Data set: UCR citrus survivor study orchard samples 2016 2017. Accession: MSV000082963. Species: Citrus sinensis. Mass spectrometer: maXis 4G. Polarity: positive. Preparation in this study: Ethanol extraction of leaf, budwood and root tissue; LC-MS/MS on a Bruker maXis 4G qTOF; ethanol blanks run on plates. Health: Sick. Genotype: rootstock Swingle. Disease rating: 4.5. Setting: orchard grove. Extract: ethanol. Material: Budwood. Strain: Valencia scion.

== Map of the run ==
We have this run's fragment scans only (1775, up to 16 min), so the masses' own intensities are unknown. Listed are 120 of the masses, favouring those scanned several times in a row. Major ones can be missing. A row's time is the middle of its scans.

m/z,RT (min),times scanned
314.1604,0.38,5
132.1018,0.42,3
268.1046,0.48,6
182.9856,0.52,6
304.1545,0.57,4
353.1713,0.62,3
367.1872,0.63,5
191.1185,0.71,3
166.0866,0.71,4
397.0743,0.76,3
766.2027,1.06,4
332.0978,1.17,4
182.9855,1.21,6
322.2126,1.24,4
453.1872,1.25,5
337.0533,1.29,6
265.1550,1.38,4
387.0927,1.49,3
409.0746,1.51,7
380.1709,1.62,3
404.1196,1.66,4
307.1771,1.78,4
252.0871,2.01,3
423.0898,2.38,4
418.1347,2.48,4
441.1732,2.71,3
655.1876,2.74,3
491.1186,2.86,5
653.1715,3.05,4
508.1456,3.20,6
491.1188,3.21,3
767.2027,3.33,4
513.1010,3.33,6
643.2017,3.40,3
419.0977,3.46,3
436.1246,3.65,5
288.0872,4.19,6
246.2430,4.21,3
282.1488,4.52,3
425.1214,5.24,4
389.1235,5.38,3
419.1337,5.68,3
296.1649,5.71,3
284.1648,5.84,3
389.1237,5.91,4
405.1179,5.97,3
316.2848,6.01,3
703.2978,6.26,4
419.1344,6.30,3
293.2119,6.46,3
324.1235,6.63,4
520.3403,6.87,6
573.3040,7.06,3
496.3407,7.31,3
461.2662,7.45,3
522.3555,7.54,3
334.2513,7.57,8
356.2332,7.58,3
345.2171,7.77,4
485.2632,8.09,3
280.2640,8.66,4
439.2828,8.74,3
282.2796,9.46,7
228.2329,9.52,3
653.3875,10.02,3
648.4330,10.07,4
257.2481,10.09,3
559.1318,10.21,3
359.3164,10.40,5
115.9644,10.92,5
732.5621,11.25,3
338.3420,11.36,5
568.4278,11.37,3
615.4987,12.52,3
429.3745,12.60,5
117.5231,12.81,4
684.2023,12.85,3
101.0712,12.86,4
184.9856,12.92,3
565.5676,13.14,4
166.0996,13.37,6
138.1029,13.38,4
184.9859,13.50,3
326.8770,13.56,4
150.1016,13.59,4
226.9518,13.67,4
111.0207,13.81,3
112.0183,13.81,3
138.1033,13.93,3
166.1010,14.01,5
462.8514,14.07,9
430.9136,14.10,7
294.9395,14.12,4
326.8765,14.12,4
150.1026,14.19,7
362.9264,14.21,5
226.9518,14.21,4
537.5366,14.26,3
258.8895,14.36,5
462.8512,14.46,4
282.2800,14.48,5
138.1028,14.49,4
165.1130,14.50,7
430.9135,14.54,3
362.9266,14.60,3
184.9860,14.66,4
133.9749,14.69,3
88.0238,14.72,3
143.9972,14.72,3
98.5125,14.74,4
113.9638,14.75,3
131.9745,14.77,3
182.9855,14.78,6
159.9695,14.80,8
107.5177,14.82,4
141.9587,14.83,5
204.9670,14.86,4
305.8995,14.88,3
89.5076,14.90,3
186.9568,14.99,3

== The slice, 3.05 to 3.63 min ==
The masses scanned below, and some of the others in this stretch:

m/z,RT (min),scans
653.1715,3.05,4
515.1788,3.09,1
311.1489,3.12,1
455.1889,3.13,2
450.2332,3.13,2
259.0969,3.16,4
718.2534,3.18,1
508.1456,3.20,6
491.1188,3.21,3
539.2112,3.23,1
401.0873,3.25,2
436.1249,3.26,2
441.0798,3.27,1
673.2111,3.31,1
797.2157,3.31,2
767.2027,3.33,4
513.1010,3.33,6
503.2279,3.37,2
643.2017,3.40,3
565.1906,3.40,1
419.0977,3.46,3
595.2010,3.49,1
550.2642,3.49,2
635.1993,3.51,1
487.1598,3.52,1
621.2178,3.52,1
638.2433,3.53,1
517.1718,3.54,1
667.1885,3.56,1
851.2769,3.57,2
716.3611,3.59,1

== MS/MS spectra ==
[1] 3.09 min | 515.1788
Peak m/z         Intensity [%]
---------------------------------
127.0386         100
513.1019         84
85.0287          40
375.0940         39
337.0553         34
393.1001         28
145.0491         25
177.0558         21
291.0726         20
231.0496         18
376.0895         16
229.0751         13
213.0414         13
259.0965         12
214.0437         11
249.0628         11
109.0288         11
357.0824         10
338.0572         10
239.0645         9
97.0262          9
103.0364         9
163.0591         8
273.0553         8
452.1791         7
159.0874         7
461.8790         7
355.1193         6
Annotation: Ion C23H31O13+, likely [M+H]+ of C23H30O13; structure open. Confidence 0.74.
Assigned peaks: 393.1001: C15H21O12+; 375.0940: C15H19O11+; 357.0824: C15H17O10+; 355.1193: C20H19O6+; 337.0553: C15H13O9+; 291.0726: C11H15O9+; 259.0965: C15H15O4+; 231.0496: C9H11O7+; 177.0558: C10H9O3+; 163.0591: C6H11O5+; 145.0491: C6H9O4+; 127.0386: C6H7O3+; 109.0288: C6H5O2+; 85.0287: C4H5O2+

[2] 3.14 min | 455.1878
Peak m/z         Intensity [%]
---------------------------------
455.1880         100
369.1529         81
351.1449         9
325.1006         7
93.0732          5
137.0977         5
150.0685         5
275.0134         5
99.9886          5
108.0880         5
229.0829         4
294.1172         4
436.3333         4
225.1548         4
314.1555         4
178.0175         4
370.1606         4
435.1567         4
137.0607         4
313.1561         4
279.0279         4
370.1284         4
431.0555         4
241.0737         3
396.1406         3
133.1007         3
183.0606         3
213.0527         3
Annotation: Ion C20H32NaO10+, likely [M+Na]+ of C20H32O10; structure open. This scan alone may not settle the call. Confidence 0.79.
Assigned peaks: 455.1880: C20H32NaO10+ precursor; 351.1449: C18H23O7+; 229.0829: C12H14NaO3+; 137.0607: C8H9O2+; 133.1007: C10H13+

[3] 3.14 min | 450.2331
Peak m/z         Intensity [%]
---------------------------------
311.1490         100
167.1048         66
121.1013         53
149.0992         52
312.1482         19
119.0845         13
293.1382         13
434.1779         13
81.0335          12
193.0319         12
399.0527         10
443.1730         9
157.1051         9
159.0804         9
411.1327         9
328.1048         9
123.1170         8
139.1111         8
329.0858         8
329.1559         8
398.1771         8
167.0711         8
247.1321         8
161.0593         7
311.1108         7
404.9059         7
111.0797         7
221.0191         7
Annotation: Elutes with scan 2, and the two masses fit one molecule, C20H32O10, as [M+Na]+ there and [M+NH4]+ here. The ion is then C20H36NO10+.

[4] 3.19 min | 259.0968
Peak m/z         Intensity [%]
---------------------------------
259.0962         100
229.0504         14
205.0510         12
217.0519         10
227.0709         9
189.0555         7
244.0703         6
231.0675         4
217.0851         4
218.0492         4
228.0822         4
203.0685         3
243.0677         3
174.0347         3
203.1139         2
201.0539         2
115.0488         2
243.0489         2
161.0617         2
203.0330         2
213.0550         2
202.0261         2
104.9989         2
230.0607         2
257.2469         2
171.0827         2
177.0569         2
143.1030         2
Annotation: Ion C15H15O4+, likely [M+H]+ of C15H14O4; structure open.

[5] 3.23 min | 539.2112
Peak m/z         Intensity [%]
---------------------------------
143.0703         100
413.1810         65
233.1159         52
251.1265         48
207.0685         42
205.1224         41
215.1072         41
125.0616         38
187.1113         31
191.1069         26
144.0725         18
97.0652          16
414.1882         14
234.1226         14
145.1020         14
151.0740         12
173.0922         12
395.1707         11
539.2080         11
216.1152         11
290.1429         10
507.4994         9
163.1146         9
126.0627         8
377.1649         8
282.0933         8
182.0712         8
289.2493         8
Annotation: Ion formula probably C26H35O12+. Confidence 0.84.
Assigned peaks: 539.2080: C26H35O12+ precursor; 413.1810: C20H29O9+; 395.1707: C20H27O8+; 251.1265: C14H19O4+; 233.1159: C14H17O3+; 215.1072: C14H15O2+; 205.1224: C13H17O2+; 191.1069: C12H15O2+; 187.1113: C13H15O+; 151.0740: C9H11O2+; 145.1020: C11H13+; 143.0703: C7H11O3+; 97.0652: C6H9O+

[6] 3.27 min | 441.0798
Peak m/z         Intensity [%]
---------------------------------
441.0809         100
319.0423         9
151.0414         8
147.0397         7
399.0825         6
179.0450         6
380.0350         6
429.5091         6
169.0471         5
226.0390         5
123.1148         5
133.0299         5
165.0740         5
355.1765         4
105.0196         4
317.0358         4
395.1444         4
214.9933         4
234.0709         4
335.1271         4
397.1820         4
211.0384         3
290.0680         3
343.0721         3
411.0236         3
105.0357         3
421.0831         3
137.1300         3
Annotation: Ion formula probably C20H18NaO10+. This ion alone may not settle the call.

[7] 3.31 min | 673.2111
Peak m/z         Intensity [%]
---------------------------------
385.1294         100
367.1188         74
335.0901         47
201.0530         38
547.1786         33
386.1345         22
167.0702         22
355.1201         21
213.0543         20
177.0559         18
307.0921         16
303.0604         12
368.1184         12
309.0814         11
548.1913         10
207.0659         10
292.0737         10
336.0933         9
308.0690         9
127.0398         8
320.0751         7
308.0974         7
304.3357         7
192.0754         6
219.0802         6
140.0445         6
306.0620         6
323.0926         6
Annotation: Ion formula probably C33H37O15+. Confidence 0.64.
Assigned peaks: 547.1786: C27H31O12+; 385.1294: C21H21O7+; 367.1188: C21H19O6+; 335.0901: C20H15O5+; 323.0926: C19H15O5+; 309.0814: C11H17O10+; 219.0802: C16H11O+; 213.0543: C13H9O3+; 207.0659: C11H11O4+; 201.0530: C12H9O3+; 177.0559: C10H9O3+; 167.0702: C9H11O3+; 127.0398: C6H7O3+

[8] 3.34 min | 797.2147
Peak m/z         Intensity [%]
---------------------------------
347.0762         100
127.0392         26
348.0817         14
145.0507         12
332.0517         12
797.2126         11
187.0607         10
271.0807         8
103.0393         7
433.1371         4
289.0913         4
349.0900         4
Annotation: Ion C35H41O21+, likely [M+H]+ of C35H40O21; structure open. Confidence 0.89.
Assigned peaks: 797.2126: C35H41O21+ precursor; 433.1371: C18H25O12+; 349.0900: C17H17O8+; 347.0762: C17H15O8+; 289.0913: C12H17O8+; 271.0807: C12H15O7+; 187.0607: C8H11O5+; 145.0507: C6H9O4+; 127.0392: C6H7O3+; 103.0393: C4H7O3+

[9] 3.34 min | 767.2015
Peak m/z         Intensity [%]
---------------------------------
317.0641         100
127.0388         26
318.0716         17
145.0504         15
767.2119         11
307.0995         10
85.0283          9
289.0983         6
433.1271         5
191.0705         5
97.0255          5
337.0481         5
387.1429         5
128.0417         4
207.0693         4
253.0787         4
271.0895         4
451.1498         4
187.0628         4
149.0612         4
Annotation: Ion C34H39O20+, likely [M+H]+ of C34H38O20; structure open. Confidence 0.82.
Chance of each structure for C34H38O20 [M+H]+: 11% COc1cc(-c2oc3cc(O)cc(O)c3c(=O)c2OC2OC(COC(=O)CC(C)(O)CC(=O)O)C(O)C(O)C2OC2OC(C)C(=O)C(O)C2O)ccc1O (in silico); 89% none of these
Assigned peaks: 433.1271: C25H21O7+; 387.1429: C21H23O7+; 317.0641: C16H13O7+; 307.0995: C12H19O9+; 289.0983: C23H13+; 191.0705: C11H11O3+; 145.0504: C6H9O4+; 127.0388: C6H7O3+; 85.0283: C4H5O2+

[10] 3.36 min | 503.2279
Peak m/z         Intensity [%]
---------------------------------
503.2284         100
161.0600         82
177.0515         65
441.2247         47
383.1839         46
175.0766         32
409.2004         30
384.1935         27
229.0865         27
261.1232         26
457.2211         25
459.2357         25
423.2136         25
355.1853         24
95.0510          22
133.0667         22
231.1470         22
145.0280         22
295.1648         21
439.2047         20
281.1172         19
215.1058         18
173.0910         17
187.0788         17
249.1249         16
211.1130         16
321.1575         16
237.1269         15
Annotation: Ion C27H35O9+, likely [M+H]+ of C27H34O9; structure open. This scan alone may not settle the call. Confidence 0.92.
Assigned peaks: 503.2284: C27H35O9+ precursor; 459.2357: C26H35O7+ (loss of CO2); 457.2211: C26H33O7+ (loss of CH2O2); 441.2247: C26H33O6+ (loss of CH2O3); 423.2136: C26H31O5+ (loss of CH4O4); 409.2004: C25H29O5+ (loss of C2H6O4); 383.1839: C23H27O5+; 281.1172: C18H17O3+; 249.1249: C18H17O+; 237.1269: C17H17O+; 229.0865: C14H13O3+; 215.1058: C14H15O2+; 211.1130: C15H15O+; 175.0766: C11H11O2+; 161.0600: C10H9O2+; 145.0280: C9H5O2+

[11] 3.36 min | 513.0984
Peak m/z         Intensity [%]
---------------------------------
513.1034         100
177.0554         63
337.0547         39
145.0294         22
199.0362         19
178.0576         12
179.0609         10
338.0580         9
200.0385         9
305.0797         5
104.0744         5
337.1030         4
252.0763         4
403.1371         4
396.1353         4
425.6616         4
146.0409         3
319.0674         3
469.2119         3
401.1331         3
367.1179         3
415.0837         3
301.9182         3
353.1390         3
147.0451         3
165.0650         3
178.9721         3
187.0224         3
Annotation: Ion formula probably C23H22NaO12+. Confidence 0.82.
Assigned peaks: 513.1034: C23H22NaO12+ precursor; 337.1030: C18H18NaO5+; 319.0674: C12H15O10+; 199.0362: C10H8NaO3+; 177.0554: C10H9O3+; 147.0451: C9H7O2+; 145.0294: C9H5O2+

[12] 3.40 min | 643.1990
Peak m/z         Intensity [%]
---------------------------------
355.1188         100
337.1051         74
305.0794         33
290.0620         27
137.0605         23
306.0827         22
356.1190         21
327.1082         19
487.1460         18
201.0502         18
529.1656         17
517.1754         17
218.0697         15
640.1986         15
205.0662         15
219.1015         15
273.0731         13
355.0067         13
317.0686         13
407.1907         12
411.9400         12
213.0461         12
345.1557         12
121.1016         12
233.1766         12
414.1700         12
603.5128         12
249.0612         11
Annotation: Tentatively COc1cc(C2Oc3c(OC)cc(C=CC(=O)OCC4OC(OC(C)(C)C(=O)O)C(O)C(O)C4O)cc3C2CO)ccc1O or a related isomer (C30H36O14, [M+Na]+). This scan alone may not settle the call. Confidence 0.59.
Assigned peaks: 487.1460: C21H27O13+; 345.1557: C16H25O8+; 327.1082: C15H19O8+; 317.0686: C9H17O12+; 249.0612: C9H13O8+; 219.1015: C13H15O3+; 201.0502: C10H10NaO3+; 137.0605: C8H9O2+; 121.1016: C9H13+

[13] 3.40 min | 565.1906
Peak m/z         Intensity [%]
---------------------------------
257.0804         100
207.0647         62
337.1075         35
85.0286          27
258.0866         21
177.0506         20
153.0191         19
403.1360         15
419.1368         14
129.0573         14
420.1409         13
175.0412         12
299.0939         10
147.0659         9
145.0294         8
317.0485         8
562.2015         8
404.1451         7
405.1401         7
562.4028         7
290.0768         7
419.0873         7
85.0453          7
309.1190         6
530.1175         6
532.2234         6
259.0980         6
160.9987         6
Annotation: Tentatively Pinocembrin 7-rhamnosylglucoside, CC1OC(OC2C(Oc3cc(O)c4c(c3)OC(c3ccccc3)CC4=O)OC(CO)C(O)C2O)C(O)C(O)C1O or a related isomer (C27H32O13, [M+H]+). Confidence 0.51.
Chance of each structure for C27H32O13 [M+H]+: 31% Pinocembrin 7-rhamnosylglucoside, CC1OC(OC2C(Oc3cc(O)c4c(c3)OC(c3ccccc3)CC4=O)OC(CO)C(O)C2O)C(O)C(O)C1O; 25% CC1OC(OCC2OC(Oc3cc(O)c4c(c3)OC(c3ccccc3)CC4=O)C(O)C(O)C2O)C(O)C(O)C1O; 9% CC1OC(OC2C(O)C(CO)OC(Oc3cc(O)c4c(c3)OC(c3ccccc3)CC4=O)C2O)C(O)C(O)C1O; 35% none of these
Assigned peaks: 419.1368: C21H23O9+; 405.1401: C17H25O11+; 403.1360: C21H23O8+; 337.1075: C20H17O5+; 317.0485: C12H13O10+; 309.1190: C12H21O9+; 259.0980: C15H15O4+; 257.0804: C15H13O4+; 207.0647: C11H11O4+; 153.0191: C7H5O4+; 147.0659: C6H11O4+; 145.0294: C9H5O2+; 85.0286: C4H5O2+

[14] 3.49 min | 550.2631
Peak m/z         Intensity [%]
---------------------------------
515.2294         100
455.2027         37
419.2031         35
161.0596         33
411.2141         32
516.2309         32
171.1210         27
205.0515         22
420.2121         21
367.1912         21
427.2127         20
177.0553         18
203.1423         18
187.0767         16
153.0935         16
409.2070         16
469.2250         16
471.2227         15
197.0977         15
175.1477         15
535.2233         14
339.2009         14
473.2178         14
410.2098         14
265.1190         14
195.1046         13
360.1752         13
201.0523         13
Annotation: Ion formula probably C28H40NO10+. Confidence 0.76.
Assigned peaks: 515.2294: C28H35O9+ (loss of H2O + NH3); 473.2178: C26H33O8+ (loss of C2H7NO2); 471.2227: C23H35O10+ (loss of C5H5N); 469.2250: C27H33O7+; 455.2027: C26H31O7+; 427.2127: C25H31O6+; 419.2031: C23H31O7+; 411.2141: C25H31O5+; 409.2070: C18H33O10+; 367.1912: C23H27O4+; 339.2009: C15H31O8+; 203.1423: C14H19O+; 187.0767: C12H11O2+; 177.0553: C10H9O3+; 175.1477: C13H19+; 161.0596: C10H9O2+

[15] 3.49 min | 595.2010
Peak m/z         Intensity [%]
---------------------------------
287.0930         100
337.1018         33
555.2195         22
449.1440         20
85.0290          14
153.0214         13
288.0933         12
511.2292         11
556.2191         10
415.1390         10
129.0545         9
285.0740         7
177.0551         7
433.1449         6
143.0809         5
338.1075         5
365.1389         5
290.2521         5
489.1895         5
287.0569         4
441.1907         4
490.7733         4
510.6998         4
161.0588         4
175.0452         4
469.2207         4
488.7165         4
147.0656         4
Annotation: Ion C28H35O14+, likely [M+H]+ of C28H34O14; structure open. Confidence 0.82. Class: Flavonoids.
Assigned peaks: 449.1440: C22H25O10+; 441.1907: C25H29O7+; 433.1449: C22H25O9+; 415.1390: C22H23O8+; 365.1389: C22H21O5+; 287.0930: C16H15O5+; 287.0569: C15H11O6+; 285.0740: C16H13O5+; 177.0551: C10H9O3+; 161.0588: C10H9O2+; 147.0656: C6H11O4+; 129.0545: C6H9O3+; 85.0290: C4H5O2+

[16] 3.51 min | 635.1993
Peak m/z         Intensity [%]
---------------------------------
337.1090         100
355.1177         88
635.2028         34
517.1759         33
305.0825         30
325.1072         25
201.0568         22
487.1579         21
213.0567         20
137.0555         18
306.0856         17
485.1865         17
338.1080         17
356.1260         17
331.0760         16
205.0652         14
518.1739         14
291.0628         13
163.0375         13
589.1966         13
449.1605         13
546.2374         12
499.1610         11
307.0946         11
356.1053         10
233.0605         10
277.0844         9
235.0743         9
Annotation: Ion formula probably C30H35O15+. Confidence 0.63.
Assigned peaks: 635.2028: C30H35O15+ precursor; 487.1579: C25H27O10+; 449.1605: C26H25O7+; 355.1177: C20H19O6+; 337.1090: C20H17O5+; 325.1072: C19H17O5+; 307.0946: C19H15O4+; 305.0825: C19H13O4+; 291.0628: C18H11O4+; 277.0844: C18H13O3+; 235.0743: C16H11O2+; 233.0605: C16H9O2+; 205.0652: C15H9O+; 163.0375: C9H7O3+

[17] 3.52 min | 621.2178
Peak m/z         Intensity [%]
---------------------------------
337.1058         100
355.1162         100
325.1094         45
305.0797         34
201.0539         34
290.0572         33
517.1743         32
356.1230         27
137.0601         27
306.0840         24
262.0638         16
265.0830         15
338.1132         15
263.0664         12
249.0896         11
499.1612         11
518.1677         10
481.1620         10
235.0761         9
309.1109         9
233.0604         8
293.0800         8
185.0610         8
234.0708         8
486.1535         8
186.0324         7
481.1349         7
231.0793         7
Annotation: Tentatively COc1cc(C2Oc3c(OC)cc(C=CC(=O)OCC4OC(OC(C)(C)C(=O)O)C(O)C(O)C4O)cc3C2CO)ccc1O or a related isomer (C30H36O14, [M+H]+). Confidence 0.55. Class: 2-arylbenzofuran flavonoids.
Assigned peaks: 517.1743: C26H29O11+; 499.1612: C26H27O10+; 481.1349: C22H25O12+; 355.1162: C20H19O6+; 337.1058: C20H17O5+; 325.1094: C19H17O5+; 309.1109: C19H17O4+; 305.0797: C19H13O4+; 293.0800: C18H13O4+; 249.0896: C17H13O2+; 235.0761: C16H11O2+; 233.0604: C16H9O2+; 231.0793: C17H11O+; 201.0539: C12H9O3+; 185.0610: C12H9O2+; 137.0601: C8H9O2+

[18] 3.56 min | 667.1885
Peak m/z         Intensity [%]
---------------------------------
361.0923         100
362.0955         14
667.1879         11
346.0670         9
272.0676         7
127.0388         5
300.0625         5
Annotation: Ion C30H35O17+, likely [M+H]+ of C30H34O17; structure open. Confidence 0.98. Class: Flavonoids.
Chance of each structure for C30H34O17 [M+H]+: 13% COc1cc(-c2cc(=O)c3c(O)c(OC)c(OC4OC(COC(=O)CC(C)(O)CC(=O)O)C(O)C(O)C4O)c(OC)c3o2)ccc1O; 9% COc1cc(-c2cc(=O)c3c(O)c(OC)c(O)c(OC)c3o2)ccc1OC1OC(COC(=O)CC(C)(O)CC(=O)O)C(O)C(O)C1O; 7% COc1cc(-c2cc(=O)c3c(O)c(OC)c(OC4OC(COC(=O)CC(C)(O)CC(=O)O)C(O)C(O)C4O)cc3o2)cc(OC)c1O (in silico); 71% none of these
Assigned peaks: 667.1879: C30H35O17+ precursor; 361.0923: C18H17O8+; 127.0388: C6H7O3+

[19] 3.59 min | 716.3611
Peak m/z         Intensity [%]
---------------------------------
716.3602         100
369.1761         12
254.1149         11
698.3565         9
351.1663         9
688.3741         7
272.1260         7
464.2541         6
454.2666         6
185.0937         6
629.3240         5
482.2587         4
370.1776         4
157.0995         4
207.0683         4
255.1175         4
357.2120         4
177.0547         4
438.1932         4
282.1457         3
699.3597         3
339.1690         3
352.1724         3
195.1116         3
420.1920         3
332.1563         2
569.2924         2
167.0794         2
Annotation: Tentative formulas, best first: C38H54NO12+ 0.09.

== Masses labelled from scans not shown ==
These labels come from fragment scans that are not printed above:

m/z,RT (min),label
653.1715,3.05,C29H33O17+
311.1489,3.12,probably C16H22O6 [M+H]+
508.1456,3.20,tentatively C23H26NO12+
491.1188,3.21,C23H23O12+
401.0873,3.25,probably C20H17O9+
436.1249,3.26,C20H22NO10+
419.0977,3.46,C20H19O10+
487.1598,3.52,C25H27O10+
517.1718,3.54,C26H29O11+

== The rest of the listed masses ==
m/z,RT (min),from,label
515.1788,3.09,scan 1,probably C23H30O13 [M+H]+
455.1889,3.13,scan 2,probably C20H32O10 [M+Na]+
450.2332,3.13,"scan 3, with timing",probably [M+NH4]+ of the molecule that gives 455.1889 (C20H32O10)
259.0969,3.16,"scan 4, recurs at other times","probably C15H14O4 [M+H]+ (perhaps background, or a peak's tail)"
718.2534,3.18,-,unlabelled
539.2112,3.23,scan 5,tentatively C26H35O12+
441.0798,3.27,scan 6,tentatively C20H18NaO10+
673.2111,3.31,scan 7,tentatively C33H37O15+
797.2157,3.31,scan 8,probably C35H40O21 [M+H]+
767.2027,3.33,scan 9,probably C34H38O20 [M+H]+
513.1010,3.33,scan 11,tentatively C23H22NaO12+
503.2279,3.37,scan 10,probably C27H34O9 [M+H]+
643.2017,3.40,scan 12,"tentatively COc1cc(C2Oc3c(OC)cc(C=CC(=O)OCC4OC(OC(C)(C)C(=O)O)C(O)C(O)C4O)cc3C2CO)ccc1O or an isomer, C30H36O14 [M+Na]+"
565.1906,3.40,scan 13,"tentatively Pinocembrin 7-rhamnosylglucoside or an isomer, C27H32O13 [M+H]+"
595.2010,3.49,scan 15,probably C28H34O14 [M+H]+
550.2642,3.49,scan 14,tentatively C28H40NO10+
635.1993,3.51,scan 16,tentatively C30H35O15+
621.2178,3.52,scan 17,"tentatively COc1cc(C2Oc3c(OC)cc(C=CC(=O)OCC4OC(OC(C)(C)C(=O)O)C(O)C(O)C4O)cc3C2CO)ccc1O or an isomer, C30H36O14 [M+H]+"
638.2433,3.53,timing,probably [M+NH4]+ of the molecule that gives 621.2178 (C30H36O14)
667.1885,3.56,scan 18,probably C30H34O17 [M+H]+
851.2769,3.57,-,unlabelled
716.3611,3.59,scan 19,unlabelled

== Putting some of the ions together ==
- At 3.13 min, 2 masses probably come from one molecule, C20H32O10: 455.1889 [M+Na]+ and 450.2332 [M+NH4]+.
- At 3.52 min, 2 masses probably come from one molecule, tentatively COc1cc(C2Oc3c(OC)cc(C=CC(=O)OCC4OC(OC(C)(C)C(=O)O)C(O)C(O)C4O)cc3C2CO)ccc1O or an isomer (C30H36O14): 621.2178 [M+H]+ and 638.2433 [M+NH4]+.